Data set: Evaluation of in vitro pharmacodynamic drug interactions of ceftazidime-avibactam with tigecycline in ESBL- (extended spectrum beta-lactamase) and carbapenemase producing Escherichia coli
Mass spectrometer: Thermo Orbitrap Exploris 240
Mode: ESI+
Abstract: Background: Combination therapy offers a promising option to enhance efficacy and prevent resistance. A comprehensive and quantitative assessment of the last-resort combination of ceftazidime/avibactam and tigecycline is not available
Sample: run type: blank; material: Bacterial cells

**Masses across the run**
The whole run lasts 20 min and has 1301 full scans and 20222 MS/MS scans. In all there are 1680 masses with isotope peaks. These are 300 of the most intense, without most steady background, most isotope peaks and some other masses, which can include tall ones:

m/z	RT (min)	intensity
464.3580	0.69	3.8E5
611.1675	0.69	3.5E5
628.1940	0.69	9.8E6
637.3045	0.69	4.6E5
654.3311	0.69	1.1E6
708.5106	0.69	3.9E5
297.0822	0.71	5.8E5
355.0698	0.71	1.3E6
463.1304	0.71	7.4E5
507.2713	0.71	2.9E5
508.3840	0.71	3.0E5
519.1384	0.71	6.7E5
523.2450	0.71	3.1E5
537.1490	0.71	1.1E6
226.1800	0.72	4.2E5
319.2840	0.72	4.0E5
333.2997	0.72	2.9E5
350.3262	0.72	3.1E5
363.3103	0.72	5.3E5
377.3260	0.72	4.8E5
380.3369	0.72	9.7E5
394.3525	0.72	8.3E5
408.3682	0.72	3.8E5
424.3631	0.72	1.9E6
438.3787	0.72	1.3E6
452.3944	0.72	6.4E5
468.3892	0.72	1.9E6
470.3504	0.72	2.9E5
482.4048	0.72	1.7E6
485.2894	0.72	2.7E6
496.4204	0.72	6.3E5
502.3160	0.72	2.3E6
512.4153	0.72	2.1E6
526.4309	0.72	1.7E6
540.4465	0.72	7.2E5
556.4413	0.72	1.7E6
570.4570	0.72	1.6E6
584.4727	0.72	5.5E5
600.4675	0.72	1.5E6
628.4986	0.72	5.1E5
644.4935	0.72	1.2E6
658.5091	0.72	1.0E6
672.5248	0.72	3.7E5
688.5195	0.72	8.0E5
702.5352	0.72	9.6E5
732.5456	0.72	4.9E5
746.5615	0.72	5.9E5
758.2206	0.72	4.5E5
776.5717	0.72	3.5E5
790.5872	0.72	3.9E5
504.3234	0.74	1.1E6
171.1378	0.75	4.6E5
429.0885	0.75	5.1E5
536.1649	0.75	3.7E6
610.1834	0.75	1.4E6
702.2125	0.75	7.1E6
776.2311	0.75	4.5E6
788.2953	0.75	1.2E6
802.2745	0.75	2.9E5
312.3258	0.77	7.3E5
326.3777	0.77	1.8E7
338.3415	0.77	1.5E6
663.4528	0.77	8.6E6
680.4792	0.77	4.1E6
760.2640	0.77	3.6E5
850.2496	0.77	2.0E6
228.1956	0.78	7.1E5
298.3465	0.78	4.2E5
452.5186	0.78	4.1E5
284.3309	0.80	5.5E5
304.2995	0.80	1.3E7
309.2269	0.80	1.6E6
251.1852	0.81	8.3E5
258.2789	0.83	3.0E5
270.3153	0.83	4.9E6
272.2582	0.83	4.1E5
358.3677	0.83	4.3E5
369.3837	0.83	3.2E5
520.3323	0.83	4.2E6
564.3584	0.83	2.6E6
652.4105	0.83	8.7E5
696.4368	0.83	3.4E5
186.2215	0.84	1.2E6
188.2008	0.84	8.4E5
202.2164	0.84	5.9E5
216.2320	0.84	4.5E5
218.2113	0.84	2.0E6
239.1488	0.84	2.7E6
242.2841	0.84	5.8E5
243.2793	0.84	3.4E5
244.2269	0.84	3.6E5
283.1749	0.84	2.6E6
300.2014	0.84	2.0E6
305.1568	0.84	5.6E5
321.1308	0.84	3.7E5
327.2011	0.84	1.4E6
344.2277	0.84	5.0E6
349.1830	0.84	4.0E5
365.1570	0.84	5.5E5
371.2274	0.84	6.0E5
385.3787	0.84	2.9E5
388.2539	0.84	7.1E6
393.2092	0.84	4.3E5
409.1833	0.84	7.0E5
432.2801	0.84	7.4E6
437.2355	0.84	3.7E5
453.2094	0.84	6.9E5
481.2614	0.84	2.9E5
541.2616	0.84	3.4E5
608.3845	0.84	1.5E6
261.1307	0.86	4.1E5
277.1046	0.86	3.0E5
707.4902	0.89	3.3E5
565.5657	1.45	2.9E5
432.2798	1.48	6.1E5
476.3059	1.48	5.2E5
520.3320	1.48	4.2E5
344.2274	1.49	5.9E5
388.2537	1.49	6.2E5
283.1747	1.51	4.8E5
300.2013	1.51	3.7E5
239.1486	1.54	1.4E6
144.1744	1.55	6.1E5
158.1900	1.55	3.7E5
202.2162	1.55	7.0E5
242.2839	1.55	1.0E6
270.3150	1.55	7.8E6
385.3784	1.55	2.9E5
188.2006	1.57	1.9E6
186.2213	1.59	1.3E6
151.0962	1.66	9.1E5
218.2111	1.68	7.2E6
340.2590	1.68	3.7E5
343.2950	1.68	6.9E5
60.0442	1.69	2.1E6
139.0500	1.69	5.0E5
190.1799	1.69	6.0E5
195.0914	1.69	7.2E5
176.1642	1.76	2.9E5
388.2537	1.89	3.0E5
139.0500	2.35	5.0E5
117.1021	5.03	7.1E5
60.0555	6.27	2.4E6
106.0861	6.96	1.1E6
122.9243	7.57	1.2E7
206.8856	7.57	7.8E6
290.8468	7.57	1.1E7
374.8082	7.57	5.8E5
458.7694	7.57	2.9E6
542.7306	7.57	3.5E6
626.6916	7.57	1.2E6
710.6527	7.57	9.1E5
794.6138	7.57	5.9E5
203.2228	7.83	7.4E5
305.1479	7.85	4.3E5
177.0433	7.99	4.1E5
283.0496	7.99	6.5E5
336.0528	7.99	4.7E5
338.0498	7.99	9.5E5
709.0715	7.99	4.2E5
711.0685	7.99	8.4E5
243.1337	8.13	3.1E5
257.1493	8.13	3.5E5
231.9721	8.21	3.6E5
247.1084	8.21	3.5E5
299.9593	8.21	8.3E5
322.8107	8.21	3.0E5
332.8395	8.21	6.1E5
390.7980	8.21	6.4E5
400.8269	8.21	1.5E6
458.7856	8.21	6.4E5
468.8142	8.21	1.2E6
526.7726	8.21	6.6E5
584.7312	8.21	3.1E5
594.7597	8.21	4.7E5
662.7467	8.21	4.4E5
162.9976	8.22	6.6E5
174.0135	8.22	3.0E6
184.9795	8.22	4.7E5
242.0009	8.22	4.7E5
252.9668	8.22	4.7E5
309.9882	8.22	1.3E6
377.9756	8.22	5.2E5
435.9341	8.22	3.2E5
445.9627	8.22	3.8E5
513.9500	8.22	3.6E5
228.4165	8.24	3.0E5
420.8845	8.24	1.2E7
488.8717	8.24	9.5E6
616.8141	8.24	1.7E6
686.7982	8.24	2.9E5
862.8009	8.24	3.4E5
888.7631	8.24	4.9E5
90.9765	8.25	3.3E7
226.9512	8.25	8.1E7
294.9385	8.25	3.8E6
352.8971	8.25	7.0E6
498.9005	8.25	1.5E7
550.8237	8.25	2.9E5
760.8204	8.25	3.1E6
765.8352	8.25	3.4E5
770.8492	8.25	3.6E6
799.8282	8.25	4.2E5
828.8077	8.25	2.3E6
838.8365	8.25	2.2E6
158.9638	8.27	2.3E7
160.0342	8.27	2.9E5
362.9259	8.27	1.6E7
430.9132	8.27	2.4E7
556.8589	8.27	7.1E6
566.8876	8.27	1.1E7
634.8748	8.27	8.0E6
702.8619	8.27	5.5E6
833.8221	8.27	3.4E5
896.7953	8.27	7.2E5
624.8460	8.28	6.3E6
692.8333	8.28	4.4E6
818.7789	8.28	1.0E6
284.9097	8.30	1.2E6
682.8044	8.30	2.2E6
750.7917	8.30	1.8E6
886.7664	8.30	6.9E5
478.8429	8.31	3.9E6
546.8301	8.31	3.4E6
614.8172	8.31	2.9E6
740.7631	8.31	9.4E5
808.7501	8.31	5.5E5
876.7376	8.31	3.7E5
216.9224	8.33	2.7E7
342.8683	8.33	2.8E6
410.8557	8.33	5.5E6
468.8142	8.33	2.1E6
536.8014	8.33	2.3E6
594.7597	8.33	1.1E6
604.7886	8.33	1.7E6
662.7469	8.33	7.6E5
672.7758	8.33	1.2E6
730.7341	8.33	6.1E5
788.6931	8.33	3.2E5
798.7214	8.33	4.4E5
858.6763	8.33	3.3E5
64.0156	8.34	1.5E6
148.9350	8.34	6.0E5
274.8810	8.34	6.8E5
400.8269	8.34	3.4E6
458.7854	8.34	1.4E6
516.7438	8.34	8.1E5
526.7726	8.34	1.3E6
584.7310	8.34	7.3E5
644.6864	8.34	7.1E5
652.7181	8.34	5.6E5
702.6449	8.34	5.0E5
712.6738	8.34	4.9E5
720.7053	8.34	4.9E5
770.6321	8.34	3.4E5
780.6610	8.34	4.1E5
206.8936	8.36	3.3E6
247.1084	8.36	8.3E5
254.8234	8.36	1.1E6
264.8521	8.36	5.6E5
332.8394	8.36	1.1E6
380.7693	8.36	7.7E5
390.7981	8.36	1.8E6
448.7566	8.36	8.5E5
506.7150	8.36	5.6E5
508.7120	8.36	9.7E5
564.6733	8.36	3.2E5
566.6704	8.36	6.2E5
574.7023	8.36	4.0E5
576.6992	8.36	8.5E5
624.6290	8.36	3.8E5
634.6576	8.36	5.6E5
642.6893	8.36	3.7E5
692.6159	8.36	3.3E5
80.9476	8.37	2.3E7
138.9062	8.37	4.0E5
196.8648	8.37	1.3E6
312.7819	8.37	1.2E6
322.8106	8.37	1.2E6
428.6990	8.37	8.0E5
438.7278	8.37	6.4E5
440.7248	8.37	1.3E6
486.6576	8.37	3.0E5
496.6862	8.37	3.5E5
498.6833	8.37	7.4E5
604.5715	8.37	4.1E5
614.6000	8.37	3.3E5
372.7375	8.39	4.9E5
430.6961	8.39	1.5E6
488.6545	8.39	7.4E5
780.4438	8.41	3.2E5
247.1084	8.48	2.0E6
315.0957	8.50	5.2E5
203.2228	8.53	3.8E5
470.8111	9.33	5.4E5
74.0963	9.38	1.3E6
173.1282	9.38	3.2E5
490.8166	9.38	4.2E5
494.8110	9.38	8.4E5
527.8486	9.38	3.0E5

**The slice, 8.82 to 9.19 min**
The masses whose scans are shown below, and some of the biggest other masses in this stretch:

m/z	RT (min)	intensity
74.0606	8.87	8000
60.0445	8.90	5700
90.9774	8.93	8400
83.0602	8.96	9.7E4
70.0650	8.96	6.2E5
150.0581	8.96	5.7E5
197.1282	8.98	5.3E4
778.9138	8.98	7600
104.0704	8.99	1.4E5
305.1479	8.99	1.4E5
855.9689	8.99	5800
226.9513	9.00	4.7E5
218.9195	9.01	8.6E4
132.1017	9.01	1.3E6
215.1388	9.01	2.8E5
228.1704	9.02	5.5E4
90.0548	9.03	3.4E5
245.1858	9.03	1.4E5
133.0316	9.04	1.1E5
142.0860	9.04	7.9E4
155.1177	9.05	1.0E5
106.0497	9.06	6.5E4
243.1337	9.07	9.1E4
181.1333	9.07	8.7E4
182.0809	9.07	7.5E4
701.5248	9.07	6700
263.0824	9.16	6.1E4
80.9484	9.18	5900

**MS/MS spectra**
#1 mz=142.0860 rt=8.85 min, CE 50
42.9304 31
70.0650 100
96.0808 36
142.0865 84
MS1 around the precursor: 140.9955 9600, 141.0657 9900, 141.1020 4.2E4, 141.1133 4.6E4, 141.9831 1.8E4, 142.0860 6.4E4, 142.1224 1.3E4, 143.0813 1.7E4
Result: Ion formula C7H12NO2+; adduct and structure open.
Peaks: 142.0865 = C7H12NO2+ precursor | 96.0808 = C6H10N+ | 70.0650 = C4H8N+

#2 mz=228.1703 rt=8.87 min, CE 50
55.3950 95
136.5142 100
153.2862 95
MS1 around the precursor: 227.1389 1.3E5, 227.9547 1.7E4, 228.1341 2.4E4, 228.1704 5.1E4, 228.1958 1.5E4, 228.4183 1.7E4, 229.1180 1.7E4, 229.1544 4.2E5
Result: Ion formula C11H22N3O2+; adduct and structure open. A better scan would help confirm this. Much of the strong signal is not assigned to this ion. The spectrum may be mixed.

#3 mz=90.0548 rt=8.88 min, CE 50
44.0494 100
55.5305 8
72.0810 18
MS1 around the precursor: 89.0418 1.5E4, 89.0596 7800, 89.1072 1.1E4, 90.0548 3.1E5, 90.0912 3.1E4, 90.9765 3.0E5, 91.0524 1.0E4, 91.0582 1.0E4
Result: Tentatively Alanine, CC(N)C(=O)O (C3H7NO2, [M+H]+). Likely class: Carboxylic acids and derivatives.
Possible structures for C3H7NO2 [M+H]+ (probability): 51% Alanine, CC(N)C(=O)O | 13% Sarcosine, CNCC(=O)O | 36% not listed
Peaks: 44.0494 = C2H6N+

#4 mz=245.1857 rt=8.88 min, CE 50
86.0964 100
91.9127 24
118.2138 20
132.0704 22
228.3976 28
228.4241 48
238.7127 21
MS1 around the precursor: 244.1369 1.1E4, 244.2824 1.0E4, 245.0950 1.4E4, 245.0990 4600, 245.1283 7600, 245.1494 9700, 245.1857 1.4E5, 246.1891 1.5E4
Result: Best ion formula, uncertain: C12H25N2O3+. Much of the strong signal is not assigned to this ion.

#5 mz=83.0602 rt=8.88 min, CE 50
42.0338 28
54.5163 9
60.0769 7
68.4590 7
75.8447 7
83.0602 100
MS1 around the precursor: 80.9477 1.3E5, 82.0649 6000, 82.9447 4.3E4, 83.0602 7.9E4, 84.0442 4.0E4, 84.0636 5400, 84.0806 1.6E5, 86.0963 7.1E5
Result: Ion formula C4H7N2+; adduct and structure open. A better scan would help confirm this.

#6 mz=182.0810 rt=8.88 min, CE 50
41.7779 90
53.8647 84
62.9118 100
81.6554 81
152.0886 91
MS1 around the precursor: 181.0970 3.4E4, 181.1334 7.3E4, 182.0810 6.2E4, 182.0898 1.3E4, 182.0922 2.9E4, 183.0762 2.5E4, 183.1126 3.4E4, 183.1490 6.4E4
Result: Ion formula C9H12NO3+; adduct and structure open. A better scan would help confirm this. Much of the strong signal is not assigned to this ion. The spectrum may be mixed.

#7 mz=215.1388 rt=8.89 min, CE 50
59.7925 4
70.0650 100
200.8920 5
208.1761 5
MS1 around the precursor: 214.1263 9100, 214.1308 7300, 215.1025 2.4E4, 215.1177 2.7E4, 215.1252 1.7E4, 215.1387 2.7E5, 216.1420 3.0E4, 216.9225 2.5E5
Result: Best ion formula, uncertain: C10H19N2O3+. Likely class: Carboxylic acids and derivatives.
Peaks: 70.0650 = C4H8N+

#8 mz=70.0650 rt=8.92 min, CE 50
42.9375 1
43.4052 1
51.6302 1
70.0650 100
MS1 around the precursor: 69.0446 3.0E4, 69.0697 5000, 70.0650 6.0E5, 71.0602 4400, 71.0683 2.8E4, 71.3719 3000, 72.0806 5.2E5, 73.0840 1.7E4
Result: Ion formula C4H8N+; adduct and structure open. A better scan would help confirm this.

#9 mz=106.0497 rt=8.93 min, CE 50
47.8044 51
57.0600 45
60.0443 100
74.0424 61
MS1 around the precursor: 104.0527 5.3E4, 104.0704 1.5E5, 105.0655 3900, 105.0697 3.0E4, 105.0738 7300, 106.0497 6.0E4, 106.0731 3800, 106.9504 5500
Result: Ion C3H8NO3+, likely [M+H]+ of C3H7NO3; structure open. Much of the strong signal is not assigned to this ion.

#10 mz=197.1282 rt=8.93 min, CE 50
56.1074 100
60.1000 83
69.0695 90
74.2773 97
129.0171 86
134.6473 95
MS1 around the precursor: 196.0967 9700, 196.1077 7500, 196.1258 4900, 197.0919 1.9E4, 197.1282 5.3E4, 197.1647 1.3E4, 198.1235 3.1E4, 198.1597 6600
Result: Ion formula C10H17N2O2+; adduct and structure open. May be an in-source fragment. Much of the strong signal is not assigned to this ion.

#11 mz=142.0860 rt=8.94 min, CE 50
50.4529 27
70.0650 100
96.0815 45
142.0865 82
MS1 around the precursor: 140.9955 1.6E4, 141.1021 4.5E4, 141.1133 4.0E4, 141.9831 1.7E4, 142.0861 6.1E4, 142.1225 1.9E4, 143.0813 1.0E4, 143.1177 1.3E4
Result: Ion formula C7H12NO2+; adduct and structure open.
Possible structures for C7H11NO2 [M+H]+ (probability): 14% CC1OC(=O)C2CCCN12 | 86% not listed
Peaks: 142.0865 = C7H12NO2+ precursor | 96.0815 = C6H10N+ | 70.0650 = C4H8N+

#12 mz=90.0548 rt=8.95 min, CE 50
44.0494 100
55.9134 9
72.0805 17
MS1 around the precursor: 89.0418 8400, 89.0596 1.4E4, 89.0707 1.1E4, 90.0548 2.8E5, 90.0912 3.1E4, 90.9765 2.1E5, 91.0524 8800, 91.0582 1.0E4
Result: Tentatively Alanine, CC(N)C(=O)O (C3H7NO2, [M+H]+). Likely class: Carboxylic acids and derivatives.
Possible structures for C3H7NO2 [M+H]+ (probability): 51% Alanine, CC(N)C(=O)O | 13% Sarcosine, CNCC(=O)O | 36% not listed
Peaks: 44.0494 = C2H6N+

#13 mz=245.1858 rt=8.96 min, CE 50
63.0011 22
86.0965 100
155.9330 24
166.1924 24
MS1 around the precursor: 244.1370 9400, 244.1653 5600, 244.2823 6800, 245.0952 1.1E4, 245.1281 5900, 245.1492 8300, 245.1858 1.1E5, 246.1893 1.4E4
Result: Best ion formula, uncertain: C12H25N2O3+. Likely class: Carboxylic acids and derivatives.
Possible structures for C12H24N2O3 [M+H]+ (probability): 26% Leucylleucine, CC(C)CC(N)C(=O)NC(CC(C)C)C(=O)O | 74% not listed
Peaks: 86.0965 = C5H12N+

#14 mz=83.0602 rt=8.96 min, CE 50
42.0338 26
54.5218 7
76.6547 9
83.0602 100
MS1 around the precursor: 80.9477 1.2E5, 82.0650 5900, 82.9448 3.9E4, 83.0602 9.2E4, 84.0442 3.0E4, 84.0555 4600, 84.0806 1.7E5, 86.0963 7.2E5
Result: Ion formula C4H7N2+; adduct and structure open. A better scan would help confirm this.
Peaks: 83.0602 = C4H7N2+ precursor | 42.0338 = C2H4N+

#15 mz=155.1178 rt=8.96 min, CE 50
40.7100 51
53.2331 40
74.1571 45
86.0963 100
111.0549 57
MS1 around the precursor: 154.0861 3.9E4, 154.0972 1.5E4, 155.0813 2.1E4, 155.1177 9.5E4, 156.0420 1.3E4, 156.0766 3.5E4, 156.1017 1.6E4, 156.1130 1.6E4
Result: Ion C8H15N2O+, likely [M+H]+ of C8H14N2O; structure open. A better scan would help confirm this.
Peaks: 111.0549 = C5H7N2O+ | 86.0963 = C5H12N+

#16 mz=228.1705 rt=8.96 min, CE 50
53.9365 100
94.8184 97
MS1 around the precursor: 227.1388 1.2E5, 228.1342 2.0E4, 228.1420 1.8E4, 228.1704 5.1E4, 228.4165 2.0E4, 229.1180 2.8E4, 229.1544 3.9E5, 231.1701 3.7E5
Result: Ion formula C11H22N3O2+; adduct and structure open. A better scan would help confirm this. The spectrum may be mixed.

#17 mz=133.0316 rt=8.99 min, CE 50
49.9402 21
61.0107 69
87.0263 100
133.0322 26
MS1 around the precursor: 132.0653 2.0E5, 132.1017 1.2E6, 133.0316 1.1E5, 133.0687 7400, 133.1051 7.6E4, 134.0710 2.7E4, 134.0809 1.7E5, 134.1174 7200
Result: Ion C5H9O2S+, likely [M+H]+ of C5H8O2S; structure open.
Possible structures for C5H8O2S [M+H]+ (probability): 18% THTC, O=C(O)C1CCCS1 | 5% 3,3-dimethylthiirane-2-carboxylic acid, CC1(C)SC1C(=O)O | 3% 4-methylsulfanyloxolan-2-one, CSC1COC(=O)C1 | 74% not listed
Peaks: 133.0322 = C5H9O2S+ precursor | 87.0263 = C4H7S+ | 61.0107 = C2H5S+

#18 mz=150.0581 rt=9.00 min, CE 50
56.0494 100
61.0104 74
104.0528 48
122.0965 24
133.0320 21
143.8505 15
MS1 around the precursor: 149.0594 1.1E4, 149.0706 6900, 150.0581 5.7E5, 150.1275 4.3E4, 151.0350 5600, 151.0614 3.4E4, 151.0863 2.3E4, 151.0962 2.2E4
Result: [M+H]+ of C5H11NO2S, probably Methionine, CSCCC(N)C(=O)O. Likely class: Carboxylic acids and derivatives.
Possible structures for C5H11NO2S [M+H]+ (probability): 89% Methionine, CSCCC(N)C(=O)O | 11% not listed
Peaks: 133.0320 = C5H9O2S+ | 104.0528 = C4H10NS+ | 61.0104 = C2H5S+ | 56.0494 = C3H6N+

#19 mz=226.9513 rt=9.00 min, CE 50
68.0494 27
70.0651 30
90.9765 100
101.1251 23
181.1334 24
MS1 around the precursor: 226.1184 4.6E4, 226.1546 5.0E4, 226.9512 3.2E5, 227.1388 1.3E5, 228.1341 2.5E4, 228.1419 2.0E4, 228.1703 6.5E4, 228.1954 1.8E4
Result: Formula: undetermined. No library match.

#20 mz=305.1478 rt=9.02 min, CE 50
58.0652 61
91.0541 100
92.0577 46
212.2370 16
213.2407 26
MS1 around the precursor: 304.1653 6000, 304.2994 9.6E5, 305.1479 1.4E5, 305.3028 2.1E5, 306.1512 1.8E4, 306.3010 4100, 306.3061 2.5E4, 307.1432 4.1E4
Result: Formula: undetermined. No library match. The spectrum may be mixed.

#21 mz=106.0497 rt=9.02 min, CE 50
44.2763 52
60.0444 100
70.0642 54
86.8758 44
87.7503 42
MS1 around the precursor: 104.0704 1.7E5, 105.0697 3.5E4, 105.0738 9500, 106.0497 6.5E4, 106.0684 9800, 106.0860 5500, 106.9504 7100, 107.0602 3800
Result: Ion C3H8NO3+, likely [M+H]+ of C3H7NO3; structure open. Much of the strong signal is not assigned to this ion.

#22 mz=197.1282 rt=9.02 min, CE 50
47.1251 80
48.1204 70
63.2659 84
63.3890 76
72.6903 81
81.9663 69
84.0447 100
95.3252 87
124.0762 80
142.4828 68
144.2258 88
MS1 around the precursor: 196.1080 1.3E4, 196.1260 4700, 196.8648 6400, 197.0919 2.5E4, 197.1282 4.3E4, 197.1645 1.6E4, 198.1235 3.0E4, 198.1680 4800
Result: Ion C10H17N2O2+, likely [M+H]+ of C10H16N2O2; structure open. Much of the strong signal is not assigned to this ion. The spectrum may be mixed.

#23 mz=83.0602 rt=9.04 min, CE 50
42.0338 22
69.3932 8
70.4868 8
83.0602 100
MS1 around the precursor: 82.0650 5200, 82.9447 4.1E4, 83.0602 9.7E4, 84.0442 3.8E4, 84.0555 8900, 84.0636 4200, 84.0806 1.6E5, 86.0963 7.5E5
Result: Ion formula C4H7N2+; adduct and structure open. A better scan would help confirm this.
Peaks: 83.0602 = C4H7N2+ precursor | 42.0338 = C2H4N+

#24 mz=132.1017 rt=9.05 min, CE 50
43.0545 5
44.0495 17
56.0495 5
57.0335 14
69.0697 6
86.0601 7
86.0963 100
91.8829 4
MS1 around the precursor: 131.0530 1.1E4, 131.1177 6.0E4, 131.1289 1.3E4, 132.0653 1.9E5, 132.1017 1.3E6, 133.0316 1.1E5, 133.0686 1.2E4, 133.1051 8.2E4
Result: [M+H]+ of C6H13NO2; probably Leucine, CC(C)CC(N)C(=O)O or a near isomer. Likely class: Carboxylic acids and derivatives.
Peaks: 86.0963 = C5H12N+ | 86.0601 = C4H8NO+ | 69.0697 = C5H9+ | 57.0335 = C3H5O+ | 56.0495 = C3H6N+ | 44.0495 = C2H6N+ | 43.0545 = C3H7+

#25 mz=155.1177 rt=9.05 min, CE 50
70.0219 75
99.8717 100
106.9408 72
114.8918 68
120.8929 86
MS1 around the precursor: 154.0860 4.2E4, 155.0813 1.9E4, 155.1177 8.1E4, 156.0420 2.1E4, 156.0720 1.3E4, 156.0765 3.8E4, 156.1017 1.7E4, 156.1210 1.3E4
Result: Ion formula C8H15N2O+; adduct and structure open. A better scan would help confirm this. Much of the strong signal is not assigned to this ion.

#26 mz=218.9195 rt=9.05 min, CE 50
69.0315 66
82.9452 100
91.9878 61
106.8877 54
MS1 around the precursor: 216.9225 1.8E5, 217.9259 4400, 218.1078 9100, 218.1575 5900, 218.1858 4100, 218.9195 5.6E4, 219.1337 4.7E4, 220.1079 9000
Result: Reads as inorganic or metal-containing ion.

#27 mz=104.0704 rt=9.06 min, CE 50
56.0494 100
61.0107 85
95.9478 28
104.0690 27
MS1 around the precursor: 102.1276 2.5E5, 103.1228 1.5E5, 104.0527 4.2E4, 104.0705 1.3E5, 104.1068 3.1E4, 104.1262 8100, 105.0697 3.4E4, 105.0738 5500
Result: Ion formula C4H10NO2+; adduct and structure open.

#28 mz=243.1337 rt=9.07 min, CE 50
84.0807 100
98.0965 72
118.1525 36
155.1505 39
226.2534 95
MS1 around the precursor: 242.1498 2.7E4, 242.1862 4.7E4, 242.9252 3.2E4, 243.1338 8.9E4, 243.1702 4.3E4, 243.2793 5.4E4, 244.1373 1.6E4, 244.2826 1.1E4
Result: Best ion formula, uncertain: C11H19N2O4+. Likely class: Carboxylic acids and derivatives. The spectrum may be mixed.
Peaks: 98.0965 = C6H12N+ | 84.0807 = C5H10N+

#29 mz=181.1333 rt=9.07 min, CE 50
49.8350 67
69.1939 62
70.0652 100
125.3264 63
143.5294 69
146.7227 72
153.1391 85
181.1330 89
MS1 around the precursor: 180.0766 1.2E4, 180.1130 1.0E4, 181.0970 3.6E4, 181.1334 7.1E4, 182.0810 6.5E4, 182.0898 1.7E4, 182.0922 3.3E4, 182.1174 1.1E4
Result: Ion formula C10H17N2O+; adduct and structure open. Much of the strong signal is not assigned to this ion.

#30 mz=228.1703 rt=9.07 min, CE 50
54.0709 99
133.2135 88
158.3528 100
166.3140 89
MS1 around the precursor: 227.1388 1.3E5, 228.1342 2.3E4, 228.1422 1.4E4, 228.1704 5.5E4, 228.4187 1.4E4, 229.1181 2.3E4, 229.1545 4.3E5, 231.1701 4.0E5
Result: Ion formula C11H22N3O2+; adduct and structure open. A better scan would help confirm this. Much of the strong signal is not assigned to this ion. The spectrum may be mixed.

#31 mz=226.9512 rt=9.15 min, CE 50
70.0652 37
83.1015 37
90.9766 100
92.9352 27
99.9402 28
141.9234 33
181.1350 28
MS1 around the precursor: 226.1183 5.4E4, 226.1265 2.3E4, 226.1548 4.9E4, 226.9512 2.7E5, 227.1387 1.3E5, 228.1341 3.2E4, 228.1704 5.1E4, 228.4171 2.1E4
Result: Reads as salt cluster ion.

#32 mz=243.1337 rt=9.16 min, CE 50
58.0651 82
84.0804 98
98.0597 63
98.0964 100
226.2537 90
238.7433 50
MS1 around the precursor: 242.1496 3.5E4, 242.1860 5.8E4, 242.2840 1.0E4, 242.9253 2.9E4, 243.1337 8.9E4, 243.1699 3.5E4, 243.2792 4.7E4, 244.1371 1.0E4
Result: Best ion formula, uncertain: C11H19N2O4+. The spectrum may be mixed.
Peaks: 98.0964 = C6H12N+ | 98.0597 = C5H8NO+ | 84.0804 = C5H10N+ | 58.0651 = C3H8N+

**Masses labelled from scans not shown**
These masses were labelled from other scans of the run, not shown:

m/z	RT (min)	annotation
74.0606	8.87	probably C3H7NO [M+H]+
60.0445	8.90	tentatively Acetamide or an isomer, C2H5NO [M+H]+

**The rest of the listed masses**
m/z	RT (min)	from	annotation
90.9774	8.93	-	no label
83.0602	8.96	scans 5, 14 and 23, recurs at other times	probably C4H7N2+ (perhaps background, or a peak's tail)
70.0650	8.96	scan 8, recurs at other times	probably C4H8N+ (perhaps background, or a peak's tail)
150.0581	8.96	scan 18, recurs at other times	likely Methionine, C5H11NO2S [M+H]+ (perhaps background, or a peak's tail)
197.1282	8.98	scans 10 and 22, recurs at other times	probably C10H16N2O2 [M+H]+ (the spectrum may be mixed) (perhaps background, or a peak's tail)
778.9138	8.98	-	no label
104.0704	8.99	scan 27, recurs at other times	probably C4H10NO2+ (perhaps background, or a peak's tail)
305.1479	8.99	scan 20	no label
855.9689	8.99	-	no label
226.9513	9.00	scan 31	probably a salt cluster ion
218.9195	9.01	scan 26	probably an inorganic or metal-containing ion
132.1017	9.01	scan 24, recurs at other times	likely Leucine or an isomer, C6H13NO2 [M+H]+ (perhaps background, or a peak's tail)
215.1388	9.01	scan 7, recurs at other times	tentatively C10H19N2O3+ (perhaps background, or a peak's tail)
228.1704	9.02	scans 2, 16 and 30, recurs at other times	probably C11H22N3O2+ (the spectrum may be mixed) (perhaps background, or a peak's tail)
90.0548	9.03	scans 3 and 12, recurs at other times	tentatively Alanine, C3H7NO2 [M+H]+ (perhaps background, or a peak's tail)
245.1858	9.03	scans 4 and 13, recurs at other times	tentatively C12H25N2O3+ (the spectrum may be mixed) (perhaps background, or a peak's tail)
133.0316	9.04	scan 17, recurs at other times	probably C5H8O2S [M+H]+ (perhaps background, or a peak's tail)
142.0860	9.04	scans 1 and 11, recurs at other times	C7H12NO2+ (perhaps background, or a peak's tail)
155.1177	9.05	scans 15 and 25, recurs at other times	probably C8H14N2O [M+H]+ (perhaps background, or a peak's tail)
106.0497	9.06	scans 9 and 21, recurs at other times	probably C3H7NO3 [M+H]+ (the spectrum may be mixed) (perhaps background, or a peak's tail)
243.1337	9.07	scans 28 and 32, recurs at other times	tentatively C11H19N2O4+ (the spectrum may be mixed) (perhaps background, or a peak's tail)
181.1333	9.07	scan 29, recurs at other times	probably C10H17N2O+ (the spectrum may be mixed) (perhaps background, or a peak's tail)
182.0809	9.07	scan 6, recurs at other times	probably C9H12NO3+ (the spectrum may be mixed) (perhaps background, or a peak's tail)
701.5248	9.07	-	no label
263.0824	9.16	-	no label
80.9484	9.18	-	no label